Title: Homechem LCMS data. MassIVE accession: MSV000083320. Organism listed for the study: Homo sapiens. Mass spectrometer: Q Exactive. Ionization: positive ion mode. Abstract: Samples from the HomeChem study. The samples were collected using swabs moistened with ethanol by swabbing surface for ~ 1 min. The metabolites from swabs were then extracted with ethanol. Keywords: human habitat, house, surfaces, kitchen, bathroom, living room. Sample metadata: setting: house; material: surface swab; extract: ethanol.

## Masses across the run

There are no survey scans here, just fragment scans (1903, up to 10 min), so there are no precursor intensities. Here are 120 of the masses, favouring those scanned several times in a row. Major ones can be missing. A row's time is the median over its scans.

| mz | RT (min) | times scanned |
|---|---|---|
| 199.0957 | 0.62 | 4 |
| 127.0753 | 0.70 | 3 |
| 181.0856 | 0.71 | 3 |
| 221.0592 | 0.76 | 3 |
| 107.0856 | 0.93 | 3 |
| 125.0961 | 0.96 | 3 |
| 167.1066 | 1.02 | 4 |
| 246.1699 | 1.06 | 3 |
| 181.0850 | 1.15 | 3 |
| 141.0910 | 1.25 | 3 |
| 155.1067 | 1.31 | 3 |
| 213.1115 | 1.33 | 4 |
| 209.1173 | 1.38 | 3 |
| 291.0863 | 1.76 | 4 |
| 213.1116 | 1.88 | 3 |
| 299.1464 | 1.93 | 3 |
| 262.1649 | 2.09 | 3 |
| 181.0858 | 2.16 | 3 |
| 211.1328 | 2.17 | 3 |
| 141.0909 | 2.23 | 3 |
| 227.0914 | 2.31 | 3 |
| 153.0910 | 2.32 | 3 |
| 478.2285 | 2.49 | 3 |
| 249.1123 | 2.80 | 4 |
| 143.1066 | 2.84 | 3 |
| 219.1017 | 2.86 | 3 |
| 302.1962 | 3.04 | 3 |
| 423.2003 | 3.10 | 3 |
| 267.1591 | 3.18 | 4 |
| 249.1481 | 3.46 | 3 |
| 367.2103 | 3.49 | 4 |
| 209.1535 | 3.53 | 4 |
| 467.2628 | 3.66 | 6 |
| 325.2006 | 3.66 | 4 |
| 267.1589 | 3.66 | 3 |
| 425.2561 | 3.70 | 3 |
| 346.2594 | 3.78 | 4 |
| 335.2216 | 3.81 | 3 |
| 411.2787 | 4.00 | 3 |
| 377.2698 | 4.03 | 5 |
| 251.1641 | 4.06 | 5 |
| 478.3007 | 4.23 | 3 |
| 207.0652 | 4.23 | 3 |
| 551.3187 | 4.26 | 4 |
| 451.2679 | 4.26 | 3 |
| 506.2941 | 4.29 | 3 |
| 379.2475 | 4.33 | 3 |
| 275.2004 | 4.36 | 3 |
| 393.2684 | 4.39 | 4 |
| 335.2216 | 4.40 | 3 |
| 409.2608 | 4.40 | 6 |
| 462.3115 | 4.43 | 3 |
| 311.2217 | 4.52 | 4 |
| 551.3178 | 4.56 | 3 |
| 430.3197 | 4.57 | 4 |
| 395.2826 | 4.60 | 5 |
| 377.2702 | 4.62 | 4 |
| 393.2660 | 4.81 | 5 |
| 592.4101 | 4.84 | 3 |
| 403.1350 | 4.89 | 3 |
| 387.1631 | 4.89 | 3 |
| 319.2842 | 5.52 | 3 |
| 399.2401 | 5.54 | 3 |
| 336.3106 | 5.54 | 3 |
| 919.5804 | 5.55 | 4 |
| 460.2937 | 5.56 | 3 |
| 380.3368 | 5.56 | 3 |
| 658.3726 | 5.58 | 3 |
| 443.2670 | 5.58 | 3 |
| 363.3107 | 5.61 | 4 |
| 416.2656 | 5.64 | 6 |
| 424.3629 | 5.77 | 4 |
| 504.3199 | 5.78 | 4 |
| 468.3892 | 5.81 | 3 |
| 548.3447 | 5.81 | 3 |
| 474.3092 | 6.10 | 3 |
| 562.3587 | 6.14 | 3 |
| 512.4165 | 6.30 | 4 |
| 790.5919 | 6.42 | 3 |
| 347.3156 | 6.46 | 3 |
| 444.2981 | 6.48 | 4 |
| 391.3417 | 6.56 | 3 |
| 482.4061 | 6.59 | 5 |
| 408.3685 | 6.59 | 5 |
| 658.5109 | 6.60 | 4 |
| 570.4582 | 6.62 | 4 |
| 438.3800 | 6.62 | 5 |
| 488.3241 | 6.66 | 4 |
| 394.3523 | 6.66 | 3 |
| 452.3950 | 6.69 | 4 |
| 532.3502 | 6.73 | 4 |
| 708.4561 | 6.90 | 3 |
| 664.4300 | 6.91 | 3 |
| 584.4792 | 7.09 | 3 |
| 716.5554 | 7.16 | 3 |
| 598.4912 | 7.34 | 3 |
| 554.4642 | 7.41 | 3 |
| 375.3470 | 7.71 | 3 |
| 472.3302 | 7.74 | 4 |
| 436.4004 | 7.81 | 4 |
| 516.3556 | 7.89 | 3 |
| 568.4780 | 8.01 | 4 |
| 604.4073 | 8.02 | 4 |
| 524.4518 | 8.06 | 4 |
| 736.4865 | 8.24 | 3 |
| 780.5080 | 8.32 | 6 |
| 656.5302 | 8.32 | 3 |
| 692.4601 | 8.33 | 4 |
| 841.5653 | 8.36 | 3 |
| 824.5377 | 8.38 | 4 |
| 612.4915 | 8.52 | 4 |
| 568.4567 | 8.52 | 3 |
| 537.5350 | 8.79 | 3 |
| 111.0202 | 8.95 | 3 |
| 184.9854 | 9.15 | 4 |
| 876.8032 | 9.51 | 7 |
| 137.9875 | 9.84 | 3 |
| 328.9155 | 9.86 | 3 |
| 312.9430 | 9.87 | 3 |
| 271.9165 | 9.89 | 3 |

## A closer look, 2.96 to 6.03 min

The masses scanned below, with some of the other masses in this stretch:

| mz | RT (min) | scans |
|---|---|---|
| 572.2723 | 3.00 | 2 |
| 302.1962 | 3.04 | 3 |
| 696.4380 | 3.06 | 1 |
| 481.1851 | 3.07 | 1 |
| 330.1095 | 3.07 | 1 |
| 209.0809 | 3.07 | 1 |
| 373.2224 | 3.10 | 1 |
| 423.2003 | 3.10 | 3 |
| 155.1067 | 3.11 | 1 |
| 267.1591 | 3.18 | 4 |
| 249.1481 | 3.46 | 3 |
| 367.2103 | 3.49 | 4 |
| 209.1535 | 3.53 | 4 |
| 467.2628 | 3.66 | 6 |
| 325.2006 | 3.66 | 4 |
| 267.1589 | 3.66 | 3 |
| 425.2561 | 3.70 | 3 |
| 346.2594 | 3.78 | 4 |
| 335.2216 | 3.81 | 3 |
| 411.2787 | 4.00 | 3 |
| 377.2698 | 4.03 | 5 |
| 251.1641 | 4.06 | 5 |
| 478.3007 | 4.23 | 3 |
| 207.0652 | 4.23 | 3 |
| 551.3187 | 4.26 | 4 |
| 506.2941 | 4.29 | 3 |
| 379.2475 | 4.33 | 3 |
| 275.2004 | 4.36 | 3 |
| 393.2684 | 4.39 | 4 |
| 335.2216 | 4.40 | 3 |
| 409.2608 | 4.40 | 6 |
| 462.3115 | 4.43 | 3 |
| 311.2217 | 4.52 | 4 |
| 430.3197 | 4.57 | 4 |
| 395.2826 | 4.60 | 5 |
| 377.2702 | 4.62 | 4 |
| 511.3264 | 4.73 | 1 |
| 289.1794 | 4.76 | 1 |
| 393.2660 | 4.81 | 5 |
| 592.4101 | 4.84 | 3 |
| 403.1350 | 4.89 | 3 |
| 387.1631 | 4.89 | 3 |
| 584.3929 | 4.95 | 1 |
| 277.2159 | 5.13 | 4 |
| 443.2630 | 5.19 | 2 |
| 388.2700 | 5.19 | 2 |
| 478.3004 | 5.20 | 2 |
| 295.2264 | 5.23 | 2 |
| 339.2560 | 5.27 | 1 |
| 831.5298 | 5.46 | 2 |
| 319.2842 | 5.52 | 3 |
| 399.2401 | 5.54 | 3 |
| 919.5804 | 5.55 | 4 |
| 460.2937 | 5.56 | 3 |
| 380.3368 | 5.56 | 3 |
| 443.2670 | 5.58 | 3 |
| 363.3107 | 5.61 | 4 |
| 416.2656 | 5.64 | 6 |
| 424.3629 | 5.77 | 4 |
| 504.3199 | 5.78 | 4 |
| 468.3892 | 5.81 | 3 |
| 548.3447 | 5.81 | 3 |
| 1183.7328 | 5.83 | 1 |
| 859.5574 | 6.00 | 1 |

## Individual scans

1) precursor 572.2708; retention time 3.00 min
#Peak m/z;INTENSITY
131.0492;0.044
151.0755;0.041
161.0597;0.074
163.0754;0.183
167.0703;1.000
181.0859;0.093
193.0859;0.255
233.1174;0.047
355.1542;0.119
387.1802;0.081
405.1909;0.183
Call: [M+NH4]+ of C27H38O12; a weak lead is Ssioriside, COc1cc(CC(CO)C(COC2OCC(O)C(O)C2O)Cc2cc(OC)c(O)c(OC)c2)cc(OC)c1O or something close to it.
Assigned peaks: 405.1909 C22H29O7+ loss of C5H13NO5; 233.1174 C14H17O3+; 193.0859 C11H13O3+; 181.0859 C10H13O3+; 167.0703 C9H11O3+; 163.0754 C10H11O2+; 161.0597 C10H9O2+; 151.0755 C9H11O2+; 131.0492 C9H7O+

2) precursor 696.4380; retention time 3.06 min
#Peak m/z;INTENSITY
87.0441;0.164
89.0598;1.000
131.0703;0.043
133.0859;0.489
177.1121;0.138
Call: [M+NH4]+ of C30H62O16, probably HO-PEG15-OH, OCCOCCOCCOCCOCCOCCOCCOCCOCCOCCOCCOCCOCCOCCOCCO. Class: Organooxygen compounds.
Assigned peaks: 177.1121 C8H17O4+ (piece *CCOCCOCCOCCO); 133.0859 C6H13O3+ (piece *CCOCCOCCO); 131.0703 C6H11O3+; 89.0598 C4H9O2+ (piece *CCOCCO); 87.0441 C4H7O2+
Possible structures for C30H62O16 [M+NH4]+ (probability): HO-PEG15-OH, OCCOCCOCCOCCOCCOCCOCCOCCOCCOCCOCCOCCOCCOCCOCCO: 89%; other: 11%

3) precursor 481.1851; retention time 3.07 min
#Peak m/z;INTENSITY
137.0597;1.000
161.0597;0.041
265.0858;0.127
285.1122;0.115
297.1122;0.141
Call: Tentative composition C27H29O8+.
Assigned peaks: 297.1122 C18H17O4+ loss of C9H12O4; 285.1122 C17H17O4+ loss of C10H12O4; 265.0858 C17H13O3+; 161.0597 C10H9O2+; 137.0597 C8H9O2+

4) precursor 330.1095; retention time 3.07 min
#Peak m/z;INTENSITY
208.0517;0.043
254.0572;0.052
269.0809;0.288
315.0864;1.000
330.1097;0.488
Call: Likely metal adduct ion.

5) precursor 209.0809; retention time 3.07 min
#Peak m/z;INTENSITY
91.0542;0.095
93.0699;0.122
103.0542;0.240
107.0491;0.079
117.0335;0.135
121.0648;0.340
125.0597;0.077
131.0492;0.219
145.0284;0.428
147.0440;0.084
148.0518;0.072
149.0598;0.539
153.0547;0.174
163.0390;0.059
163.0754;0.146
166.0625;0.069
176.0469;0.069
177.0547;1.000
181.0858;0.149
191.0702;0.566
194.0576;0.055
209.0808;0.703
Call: Tentatively Sinapaldehyde, COc1cc(C=CC=O)cc(OC)c1O (C11H12O4, [M+H]+).
Assigned peaks: 209.0808 C11H13O4+ precursor; 191.0702 C11H11O3+ loss of H2O; 181.0858 C10H13O3+ loss of CO; 177.0547 C10H9O3+ loss of CH4O; 163.0754 C10H11O2+ loss of CH2O2; 163.0390 C9H7O3+ loss of C2H6O; 153.0547 C8H9O3+ loss of C3H4O; 149.0598 C9H9O2+ loss of C2H4O2; 147.0440 C9H7O2+ loss of C2H6O2; 145.0284 C9H5O2+; 131.0492 C9H7O+ loss of C2H6O3; 125.0597 C7H9O2+ loss of C4H4O2; 121.0648 C8H9O+ loss of C3H4O3; 117.0335 C8H5O+ loss of C3H8O3; 107.0491 C7H7O+ loss of C4H6O3; 103.0542 C8H7+ loss of C3H6O4; 93.0699 C7H9+ loss of C4H4O4; 91.0542 C7H7+ loss of C4H6O4
Possible structures for C11H12O4 [M+H]+ (probability): Sinapaldehyde, COc1cc(C=CC=O)cc(OC)c1O: 64%; 6,8-dimethoxy-2H-chromen-7-ol, COc1cc2c(c(OC)c1O)OCC=C2: 5%; C=CCC1=CC(=O)C(OC)=C(OC)C1=O (in silico): 3%; other: 28%

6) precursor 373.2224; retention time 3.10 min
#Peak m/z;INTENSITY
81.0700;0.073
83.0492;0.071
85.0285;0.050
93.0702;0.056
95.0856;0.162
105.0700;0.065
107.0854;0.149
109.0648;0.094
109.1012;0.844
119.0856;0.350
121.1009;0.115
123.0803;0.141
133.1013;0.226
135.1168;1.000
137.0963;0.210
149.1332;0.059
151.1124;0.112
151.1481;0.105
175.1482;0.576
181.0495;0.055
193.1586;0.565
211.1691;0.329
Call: Ion C19H33O7+, likely [M+H]+ of C19H32O7; structure open.
Assigned peaks: 211.1691 C13H23O2+ loss of C6H10O5; 193.1586 C13H21O+ loss of C6H12O6; 181.0495 C9H9O4+; 175.1482 C13H19+ loss of C6H14O7; 151.1481 C11H19+; 151.1124 C10H15O+; 149.1332 C11H17+; 137.0963 C9H13O+; 135.1168 C10H15+; 133.1013 C10H13+; 123.0803 C8H11O+; 121.1009 C9H13+; 119.0856 C9H11+; 109.1012 C8H13+; 109.0648 C7H9O+; 107.0854 C8H11+; 105.0700 C8H9+; 95.0856 C7H11+; 93.0702 C7H9+; 85.0285 C4H5O2+; 83.0492 C5H7O+; 81.0700 C6H9+
Possible structures for C19H32O7 [M+H]+ (probability): CC1=CC(=O)CC(C)(C)C1CCC(C)OC1OC(CO)C(O)C(O)C1O: 12%; other: 88%

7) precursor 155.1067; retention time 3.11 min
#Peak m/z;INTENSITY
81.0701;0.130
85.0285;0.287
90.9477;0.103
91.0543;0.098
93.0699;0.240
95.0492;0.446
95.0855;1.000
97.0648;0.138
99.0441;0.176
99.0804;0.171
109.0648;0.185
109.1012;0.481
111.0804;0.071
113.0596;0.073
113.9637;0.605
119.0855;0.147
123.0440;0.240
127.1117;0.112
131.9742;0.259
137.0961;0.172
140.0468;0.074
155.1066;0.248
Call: Ion C9H15O2+, likely [M+H]+ of C9H14O2; structure open.
Assigned peaks: 155.1066 C9H15O2+ precursor; 137.0961 C9H13O+ loss of H2O; 127.1117 C8H15O+ loss of CO; 119.0855 C9H11+ loss of 2 H2O; 113.0596 C6H9O2+ loss of C3H6; 111.0804 C7H11O+ loss of C2H4O; 109.1012 C8H13+ loss of CH2O2; 109.0648 C7H9O+ loss of C2H6O; 99.0804 C6H11O+ loss of C3H4O; 99.0441 C5H7O2+ loss of C4H8; 97.0648 C6H9O+ loss of C3H6O; 95.0855 C7H11+ loss of C2H4O2; 95.0492 C6H7O+ loss of C3H8O; 93.0699 C7H9+ loss of C2H6O2; 91.0543 C7H7+; 85.0285 C4H5O2+ loss of C5H10; 81.0701 C6H9+ loss of C3H6O2

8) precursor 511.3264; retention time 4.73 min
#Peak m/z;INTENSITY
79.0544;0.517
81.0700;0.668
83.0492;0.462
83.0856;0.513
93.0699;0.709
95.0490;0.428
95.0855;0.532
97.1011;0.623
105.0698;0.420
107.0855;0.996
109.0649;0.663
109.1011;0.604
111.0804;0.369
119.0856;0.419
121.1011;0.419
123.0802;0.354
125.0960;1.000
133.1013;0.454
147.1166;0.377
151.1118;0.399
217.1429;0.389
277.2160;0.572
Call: Ion C28H47O8+, likely [M+H]+ of C28H46O8; structure open.
Assigned peaks: 277.2160 C18H29O2+; 217.1429 C11H21O4+; 151.1118 C10H15O+; 147.1166 C11H15+; 133.1013 C10H13+; 125.0960 C8H13O+; 123.0802 C8H11O+; 121.1011 C9H13+; 119.0856 C9H11+; 111.0804 C7H11O+; 109.1011 C8H13+; 109.0649 C7H9O+; 107.0855 C8H11+; 105.0698 C8H9+; 97.1011 C7H13+; 95.0855 C7H11+; 95.0490 C6H7O+; 93.0699 C7H9+; 83.0856 C6H11+; 83.0492 C5H7O+; 81.0700 C6H9+; 79.0544 C6H7+

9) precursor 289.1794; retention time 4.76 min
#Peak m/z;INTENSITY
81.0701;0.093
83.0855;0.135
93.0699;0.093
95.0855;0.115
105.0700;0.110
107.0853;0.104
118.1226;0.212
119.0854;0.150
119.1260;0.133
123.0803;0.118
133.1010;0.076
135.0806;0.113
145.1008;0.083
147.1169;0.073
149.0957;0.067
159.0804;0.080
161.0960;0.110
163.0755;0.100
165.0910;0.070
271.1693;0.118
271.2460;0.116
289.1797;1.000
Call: Tentative composition C18H25O3+.
Assigned peaks: 289.1797 C18H25O3+ precursor; 271.1693 C18H23O2+ loss of H2O; 165.0910 C10H13O2+ loss of C8H12O; 163.0755 C10H11O2+ loss of C8H14O; 161.0960 C11H13O+ loss of C7H12O2; 159.0804 C11H11O+ loss of C7H14O2; 149.0957 C10H13O+ loss of C8H12O2; 147.1169 C11H15+ loss of C7H10O3; 145.1008 C11H13+ loss of C7H12O3; 135.0806 C9H11O+ loss of C9H14O2; 133.1010 C10H13+ loss of C8H12O3; 123.0803 C8H11O+ loss of C10H14O2; 119.0854 C9H11+ loss of C9H14O3; 107.0853 C8H11+ loss of C10H14O3; 105.0700 C8H9+ loss of C10H16O3; 95.0855 C7H11+ loss of C11H14O3; 93.0699 C7H9+ loss of C11H16O3; 83.0855 C6H11+; 81.0701 C6H9+

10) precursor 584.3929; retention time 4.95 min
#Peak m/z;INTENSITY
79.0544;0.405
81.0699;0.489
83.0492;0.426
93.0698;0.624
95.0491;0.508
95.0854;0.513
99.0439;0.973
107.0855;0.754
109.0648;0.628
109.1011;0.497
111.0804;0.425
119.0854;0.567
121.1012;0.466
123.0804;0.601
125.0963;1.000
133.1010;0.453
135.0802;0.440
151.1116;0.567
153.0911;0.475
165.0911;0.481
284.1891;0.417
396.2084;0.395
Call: Low-mass fragments fit 151.1116 C10H15O+, 135.0802 C9H11O+, 133.1010 C10H13+, 125.0963 C8H13O+, 123.0804 C8H11O+, 121.1012 C9H13+, 119.0854 C9H11+, 111.0804 C7H11O+, 109.1011 C8H13+, 109.0648 C7H9O+, 107.0855 C8H11+, 99.0439 C5H7O2+, 95.0854 C7H11+, 95.0491 C6H7O+, 93.0698 C7H9+, 83.0492 C5H7O+, 81.0699 C6H9+, 79.0544 C6H7+. Candidate ion formulas, none certain: C28H59NO9P+ 0.20; C35H54NO6+ 0.17. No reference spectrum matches.

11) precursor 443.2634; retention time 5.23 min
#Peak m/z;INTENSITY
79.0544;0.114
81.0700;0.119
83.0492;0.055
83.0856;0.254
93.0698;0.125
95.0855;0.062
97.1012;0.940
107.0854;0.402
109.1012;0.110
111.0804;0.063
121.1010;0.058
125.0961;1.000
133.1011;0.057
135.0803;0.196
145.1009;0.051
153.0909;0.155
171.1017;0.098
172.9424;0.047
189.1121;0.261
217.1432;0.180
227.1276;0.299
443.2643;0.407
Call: Composition C23H39O8+; not identified further.
Assigned peaks: 443.2643 C23H39O8+ precursor; 227.1276 C12H19O4+; 217.1432 C11H21O4+; 189.1121 C9H17O4+; 171.1017 C9H15O3+; 153.0909 C9H13O2+; 145.1009 C11H13+; 135.0803 C9H11O+; 133.1011 C10H13+; 125.0961 C8H13O+; 121.1010 C9H13+; 111.0804 C7H11O+; 109.1012 C8H13+; 107.0854 C8H11+; 97.1012 C7H13+; 95.0855 C7H11+; 93.0698 C7H9+; 83.0856 C6H11+; 83.0492 C5H7O+; 81.0700 C6H9+; 79.0544 C6H7+

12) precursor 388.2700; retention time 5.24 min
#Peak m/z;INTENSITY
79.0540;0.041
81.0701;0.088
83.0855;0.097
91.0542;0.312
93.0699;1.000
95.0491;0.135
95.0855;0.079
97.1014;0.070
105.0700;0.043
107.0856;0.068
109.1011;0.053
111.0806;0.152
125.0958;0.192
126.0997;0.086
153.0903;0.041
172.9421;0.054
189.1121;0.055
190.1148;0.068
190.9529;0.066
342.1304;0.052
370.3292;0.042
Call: Composition C20H38NO6+; not identified further.
Assigned peaks: 189.1121 C9H17O4+ loss of C11H21NO2; 153.0903 C9H13O2+; 125.0958 C8H13O+; 111.0806 C7H11O+; 109.1011 C8H13+; 107.0856 C8H11+; 105.0700 C8H9+; 97.1014 C7H13+; 95.0855 C7H11+; 95.0491 C6H7O+; 93.0699 C7H9+; 91.0542 C7H7+; 83.0855 C6H11+; 81.0701 C6H9+; 79.0540 C6H7+

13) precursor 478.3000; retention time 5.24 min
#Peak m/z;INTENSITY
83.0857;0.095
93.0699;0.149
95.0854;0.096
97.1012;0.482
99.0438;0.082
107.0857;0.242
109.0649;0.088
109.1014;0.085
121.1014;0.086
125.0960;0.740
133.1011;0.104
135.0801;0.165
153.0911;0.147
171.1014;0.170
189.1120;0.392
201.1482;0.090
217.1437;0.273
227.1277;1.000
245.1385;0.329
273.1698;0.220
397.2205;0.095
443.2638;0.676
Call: Ion C23H44NO9+, likely [M+NH4]+ of C23H40O9; structure open.
Assigned peaks: 443.2638 C23H39O8+ loss of H2O + NH3; 397.2205 C21H33O7+; 273.1698 C14H25O5+; 245.1385 C12H21O5+; 227.1277 C12H19O4+; 217.1437 C11H21O4+; 201.1482 C11H21O3+; 189.1120 C9H17O4+; 171.1014 C9H15O3+; 153.0911 C9H13O2+; 135.0801 C9H11O+; 133.1011 C10H13+; 125.0960 C8H13O+; 121.1014 C9H13+; 109.1014 C8H13+; 109.0649 C7H9O+; 107.0857 C8H11+; 99.0438 C5H7O2+; 97.1012 C7H13+; 95.0854 C7H11+; 93.0699 C7H9+; 83.0857 C6H11+
Possible structures for C23H40O9 [M+NH4]+ (probability): CCOC(=O)CCCCCCCC(=O)OCC(O)COC(=O)CCCCCCCC(=O)O (in silico): 8%; CCOC(=O)CCCCCCCC(=O)OCC(CO)OC(=O)CCCCCCCC(=O)O (in silico): 6%; CCOC(=O)CCCCCCCC(=O)OC(CO)COC(=O)CCCCCCCC(=O)O (in silico): 3%; other: 83%

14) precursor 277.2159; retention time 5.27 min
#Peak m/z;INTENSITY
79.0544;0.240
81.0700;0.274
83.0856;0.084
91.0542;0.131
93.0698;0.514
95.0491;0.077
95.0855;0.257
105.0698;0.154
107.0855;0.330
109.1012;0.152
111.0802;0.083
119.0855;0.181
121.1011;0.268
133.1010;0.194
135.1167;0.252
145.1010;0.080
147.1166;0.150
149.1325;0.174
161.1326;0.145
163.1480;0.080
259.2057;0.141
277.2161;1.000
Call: Composition C18H29O2+; not identified further.
Assigned peaks: 277.2161 C18H29O2+ precursor; 259.2057 C18H27O+ loss of H2O; 163.1480 C12H19+ loss of C6H10O2; 161.1326 C12H17+ loss of C6H12O2; 149.1325 C11H17+ loss of C7H12O2; 147.1166 C11H15+ loss of C7H14O2; 145.1010 C11H13+ loss of C7H16O2; 135.1167 C10H15+ loss of C8H14O2; 133.1010 C10H13+ loss of C8H16O2; 121.1011 C9H13+ loss of C9H16O2; 119.0855 C9H11+ loss of C9H18O2; 111.0802 C7H11O+ loss of C11H18O; 109.1012 C8H13+ loss of C10H16O2; 107.0855 C8H11+ loss of C10H18O2; 105.0698 C8H9+ loss of C10H20O2; 95.0855 C7H11+ loss of C11H18O2; 95.0491 C6H7O+ loss of C12H22O; 93.0698 C7H9+ loss of C11H20O2; 91.0542 C7H7+ loss of C11H22O2; 83.0856 C6H11+ loss of C12H18O2; 81.0700 C6H9+ loss of C12H20O2; 79.0544 C6H7+ loss of C12H22O2

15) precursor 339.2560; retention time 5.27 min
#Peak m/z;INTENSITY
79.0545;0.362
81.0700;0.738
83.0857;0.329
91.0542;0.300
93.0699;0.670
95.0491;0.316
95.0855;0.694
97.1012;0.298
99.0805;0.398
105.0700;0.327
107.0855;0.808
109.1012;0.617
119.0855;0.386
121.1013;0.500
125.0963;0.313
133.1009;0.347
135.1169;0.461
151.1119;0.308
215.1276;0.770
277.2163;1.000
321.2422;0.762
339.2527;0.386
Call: Low-mass fragments fit 135.1169 C10H15+, 133.1009 C10H13+, 125.0963 C8H13O+, 121.1013 C9H13+, 119.0855 C9H11+, 109.1012 C8H13+, 107.0855 C8H11+, 105.0700 C8H9+, 99.0805 C6H11O+, 97.1012 C7H13+, 95.0855 C7H11+, 95.0491 C6H7O+, 93.0699 C7H9+, 91.0542 C7H7+, 83.0857 C6H11+, 81.0700 C6H9+, 79.0545 C6H7+. No formula scored well. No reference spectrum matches.

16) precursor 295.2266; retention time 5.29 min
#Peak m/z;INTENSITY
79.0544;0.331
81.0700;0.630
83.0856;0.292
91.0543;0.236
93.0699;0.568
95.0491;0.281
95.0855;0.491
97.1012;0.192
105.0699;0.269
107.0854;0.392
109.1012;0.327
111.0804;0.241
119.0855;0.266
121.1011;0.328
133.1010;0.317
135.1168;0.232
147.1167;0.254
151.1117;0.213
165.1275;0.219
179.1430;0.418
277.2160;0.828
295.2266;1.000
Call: Composition C18H31O3+; not identified further.
Assigned peaks: 295.2266 C18H31O3+ precursor; 277.2160 C18H29O2+ loss of H2O; 179.1430 C12H19O+ loss of C6H12O2; 165.1275 C11H17O+ loss of C7H14O2; 151.1117 C10H15O+ loss of C8H16O2; 147.1167 C11H15+ loss of C7H16O3; 135.1168 C10H15+ loss of C8H16O3; 133.1010 C10H13+ loss of C8H18O3; 121.1011 C9H13+ loss of C9H18O3; 119.0855 C9H11+ loss of C9H20O3; 111.0804 C7H11O+ loss of C11H20O2; 109.1012 C8H13+ loss of C10H18O3; 107.0854 C8H11+ loss of C10H20O3; 105.0699 C8H9+ loss of C10H22O3; 97.1012 C7H13+ loss of C11H18O3; 95.0855 C7H11+; 95.0491 C6H7O+; 93.0699 C7H9+; 91.0543 C7H7+; 83.0856 C6H11+; 81.0700 C6H9+; 79.0544 C6H7+

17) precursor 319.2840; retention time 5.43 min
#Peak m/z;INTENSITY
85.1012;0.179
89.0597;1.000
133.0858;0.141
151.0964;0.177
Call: Level 2: Triethylene Glycol Monododecyl Ether | C18H38O4 | [M+H]+ | CCCCCCCCCCCCOCCOCCOCCO Chain isomers are possible.
Assigned peaks: 151.0964 C6H15O4+ loss of C12H24; 85.1012 C6H13+

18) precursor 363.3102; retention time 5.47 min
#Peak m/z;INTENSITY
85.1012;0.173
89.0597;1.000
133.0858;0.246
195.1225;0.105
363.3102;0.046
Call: Composition C20H43O5+; not identified further. Class: Organooxygen compounds.
Assigned peaks: 363.3102 C20H43O5+ precursor; 195.1225 C8H19O5+ loss of C12H24; 85.1012 C6H13+

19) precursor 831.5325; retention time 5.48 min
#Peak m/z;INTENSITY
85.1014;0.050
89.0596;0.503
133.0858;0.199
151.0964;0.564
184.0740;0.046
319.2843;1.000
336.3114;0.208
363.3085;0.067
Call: Low-mass fragments fit 133.0858 C6H13O3+, 89.0596 C4H9O2+, 85.1014 C6H13+. No formula scored well. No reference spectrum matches.

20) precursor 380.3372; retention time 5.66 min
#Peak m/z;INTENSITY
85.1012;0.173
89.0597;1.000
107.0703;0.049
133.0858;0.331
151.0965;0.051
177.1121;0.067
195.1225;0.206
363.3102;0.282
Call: Likely 3,6,9,12-Tetraoxatetracosan-1-ol, CCCCCCCCCCCCOCCOCCOCCOCCO or a close isomer (C20H42O5, [M+NH4]+).
Assigned peaks: 363.3102 C20H43O5+ loss of NH3; 195.1225 C8H19O5+ loss of C12H27N; 151.0965 C6H15O4+; 107.0703 C4H11O3+; 85.1012 C6H13+

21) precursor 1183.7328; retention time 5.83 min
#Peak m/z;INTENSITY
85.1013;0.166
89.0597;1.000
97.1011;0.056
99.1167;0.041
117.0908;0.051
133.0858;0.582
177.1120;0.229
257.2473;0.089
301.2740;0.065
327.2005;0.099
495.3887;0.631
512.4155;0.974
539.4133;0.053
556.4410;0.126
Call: Low-mass fragments fit 133.0858 C6H13O3+, 117.0908 C6H13O2+, 97.1011 C7H13+, 89.0597 C4H9O2+, 85.1013 C6H13+. No formula scored well. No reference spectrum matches.

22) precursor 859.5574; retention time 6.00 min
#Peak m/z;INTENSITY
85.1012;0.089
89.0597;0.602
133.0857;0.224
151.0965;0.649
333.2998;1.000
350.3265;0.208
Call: Low-mass fragments fit 151.0965 C6H15O4+, 133.0857 C6H13O3+, 89.0597 C4H9O2+, 85.1012 C6H13+. No formula scored well. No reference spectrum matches.

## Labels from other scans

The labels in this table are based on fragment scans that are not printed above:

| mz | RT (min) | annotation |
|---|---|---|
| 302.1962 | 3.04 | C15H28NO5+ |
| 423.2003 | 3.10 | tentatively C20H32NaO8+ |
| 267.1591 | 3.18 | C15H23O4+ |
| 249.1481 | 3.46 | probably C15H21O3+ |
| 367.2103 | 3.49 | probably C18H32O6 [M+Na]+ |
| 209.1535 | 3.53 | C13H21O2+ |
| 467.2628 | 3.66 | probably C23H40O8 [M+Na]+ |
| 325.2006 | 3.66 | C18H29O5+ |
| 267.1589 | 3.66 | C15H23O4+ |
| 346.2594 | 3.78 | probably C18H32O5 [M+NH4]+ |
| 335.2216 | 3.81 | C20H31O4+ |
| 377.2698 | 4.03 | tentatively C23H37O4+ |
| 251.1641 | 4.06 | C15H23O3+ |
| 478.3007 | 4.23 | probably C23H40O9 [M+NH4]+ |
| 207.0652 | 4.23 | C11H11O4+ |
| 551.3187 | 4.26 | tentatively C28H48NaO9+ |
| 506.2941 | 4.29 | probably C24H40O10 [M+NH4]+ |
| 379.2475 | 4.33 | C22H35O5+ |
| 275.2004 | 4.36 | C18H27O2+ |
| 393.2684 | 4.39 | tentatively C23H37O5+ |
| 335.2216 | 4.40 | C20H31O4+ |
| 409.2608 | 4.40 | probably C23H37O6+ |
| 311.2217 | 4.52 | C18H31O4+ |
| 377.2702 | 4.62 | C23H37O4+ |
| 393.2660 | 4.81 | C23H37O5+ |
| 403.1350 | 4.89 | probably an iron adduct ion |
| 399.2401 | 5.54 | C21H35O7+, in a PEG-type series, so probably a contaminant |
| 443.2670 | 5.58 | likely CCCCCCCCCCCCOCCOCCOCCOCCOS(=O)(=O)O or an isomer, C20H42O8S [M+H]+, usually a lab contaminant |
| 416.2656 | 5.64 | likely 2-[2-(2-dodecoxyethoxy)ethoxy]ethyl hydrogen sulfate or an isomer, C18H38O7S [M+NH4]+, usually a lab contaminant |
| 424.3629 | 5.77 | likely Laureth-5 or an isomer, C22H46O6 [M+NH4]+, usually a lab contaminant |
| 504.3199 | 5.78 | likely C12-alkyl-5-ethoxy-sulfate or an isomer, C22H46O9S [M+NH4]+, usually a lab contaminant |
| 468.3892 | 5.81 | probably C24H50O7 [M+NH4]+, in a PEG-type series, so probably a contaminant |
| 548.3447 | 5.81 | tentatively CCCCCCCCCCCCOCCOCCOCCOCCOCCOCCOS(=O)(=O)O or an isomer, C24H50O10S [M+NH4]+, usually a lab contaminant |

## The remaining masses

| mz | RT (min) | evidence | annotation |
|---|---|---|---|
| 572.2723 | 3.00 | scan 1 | tentatively Ssioriside or an isomer, C27H38O12 [M+NH4]+ |
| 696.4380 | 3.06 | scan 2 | likely HO-PEG15-OH, C30H62O16 [M+NH4]+, usually a lab contaminant |
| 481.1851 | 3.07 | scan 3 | tentatively C27H29O8+ |
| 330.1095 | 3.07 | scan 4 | probably a metal adduct ion |
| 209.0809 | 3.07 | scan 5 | tentatively Sinapaldehyde, C11H12O4 [M+H]+ |
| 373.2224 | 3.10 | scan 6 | probably C19H32O7 [M+H]+ |
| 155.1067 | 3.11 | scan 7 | probably C9H14O2 [M+H]+ |
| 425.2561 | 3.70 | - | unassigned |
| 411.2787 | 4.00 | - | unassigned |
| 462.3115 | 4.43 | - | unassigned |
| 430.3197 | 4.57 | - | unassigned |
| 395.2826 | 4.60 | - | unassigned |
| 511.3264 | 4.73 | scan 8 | probably C28H46O8 [M+H]+ |
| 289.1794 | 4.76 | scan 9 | tentatively C18H25O3+ |
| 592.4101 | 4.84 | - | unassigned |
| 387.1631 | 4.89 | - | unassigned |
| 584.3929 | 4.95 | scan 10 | unassigned |
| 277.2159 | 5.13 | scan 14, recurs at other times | C18H29O2+ (perhaps background, or a peak's tail) |
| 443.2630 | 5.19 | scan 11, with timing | probably [M+H-H2O]+ of the molecule that gives 478.3004 (C23H40O9) |
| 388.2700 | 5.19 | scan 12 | C20H38NO6+ |
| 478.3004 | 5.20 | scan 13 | probably C23H40O9 [M+NH4]+ |
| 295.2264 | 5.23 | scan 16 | C18H31O3+ |
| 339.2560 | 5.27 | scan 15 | unassigned |
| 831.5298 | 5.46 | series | probably a PEG-type polymer or detergent, one of a series with steps of C2H4O |
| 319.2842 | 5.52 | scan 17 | putatively Triethylene Glycol Monododecyl Ether or an isomer, C18H38O4 [M+H]+, usually a lab contaminant |
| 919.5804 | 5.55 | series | probably a PEG-type polymer or detergent, one of a series with steps of C2H4O |
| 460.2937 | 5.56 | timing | probably [M+NH4]+ of the molecule that gives 443.2670 (likely CCCCCCCCCCCCOCCOCCOCCOCCOS(=O)(=O)O or an isomer), usually a lab contaminant |
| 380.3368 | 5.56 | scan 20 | likely 3,6,9,12-Tetraoxatetracosan-1-ol or an isomer, C20H42O5 [M+NH4]+, usually a lab contaminant |
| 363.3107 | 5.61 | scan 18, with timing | probably [M+H]+ of the molecule that gives 380.3368 (likely 3,6,9,12-Tetraoxatetracosan-1-ol or an isomer), usually a lab contaminant |
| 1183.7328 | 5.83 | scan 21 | unassigned |
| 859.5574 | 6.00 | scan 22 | unassigned |

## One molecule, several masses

- At 5.20 min, 2 masses probably come from one molecule, C23H40O9: 478.3004 [M+NH4]+ and 443.2630 [M+H-H2O]+.
- At 5.56 min, 2 masses probably come from one molecule, likely 3,6,9,12-Tetraoxatetracosan-1-ol or an isomer (C20H42O5), usually a lab contaminant: 380.3368 [M+NH4]+ and 363.3107 [M+H]+.
- At 5.58 min, 2 masses probably come from one molecule, likely CCCCCCCCCCCCOCCOCCOCCOCCOS(=O)(=O)O or an isomer (C20H42O8S), usually a lab contaminant: 443.2670 [M+H]+ and 460.2937 [M+NH4]+.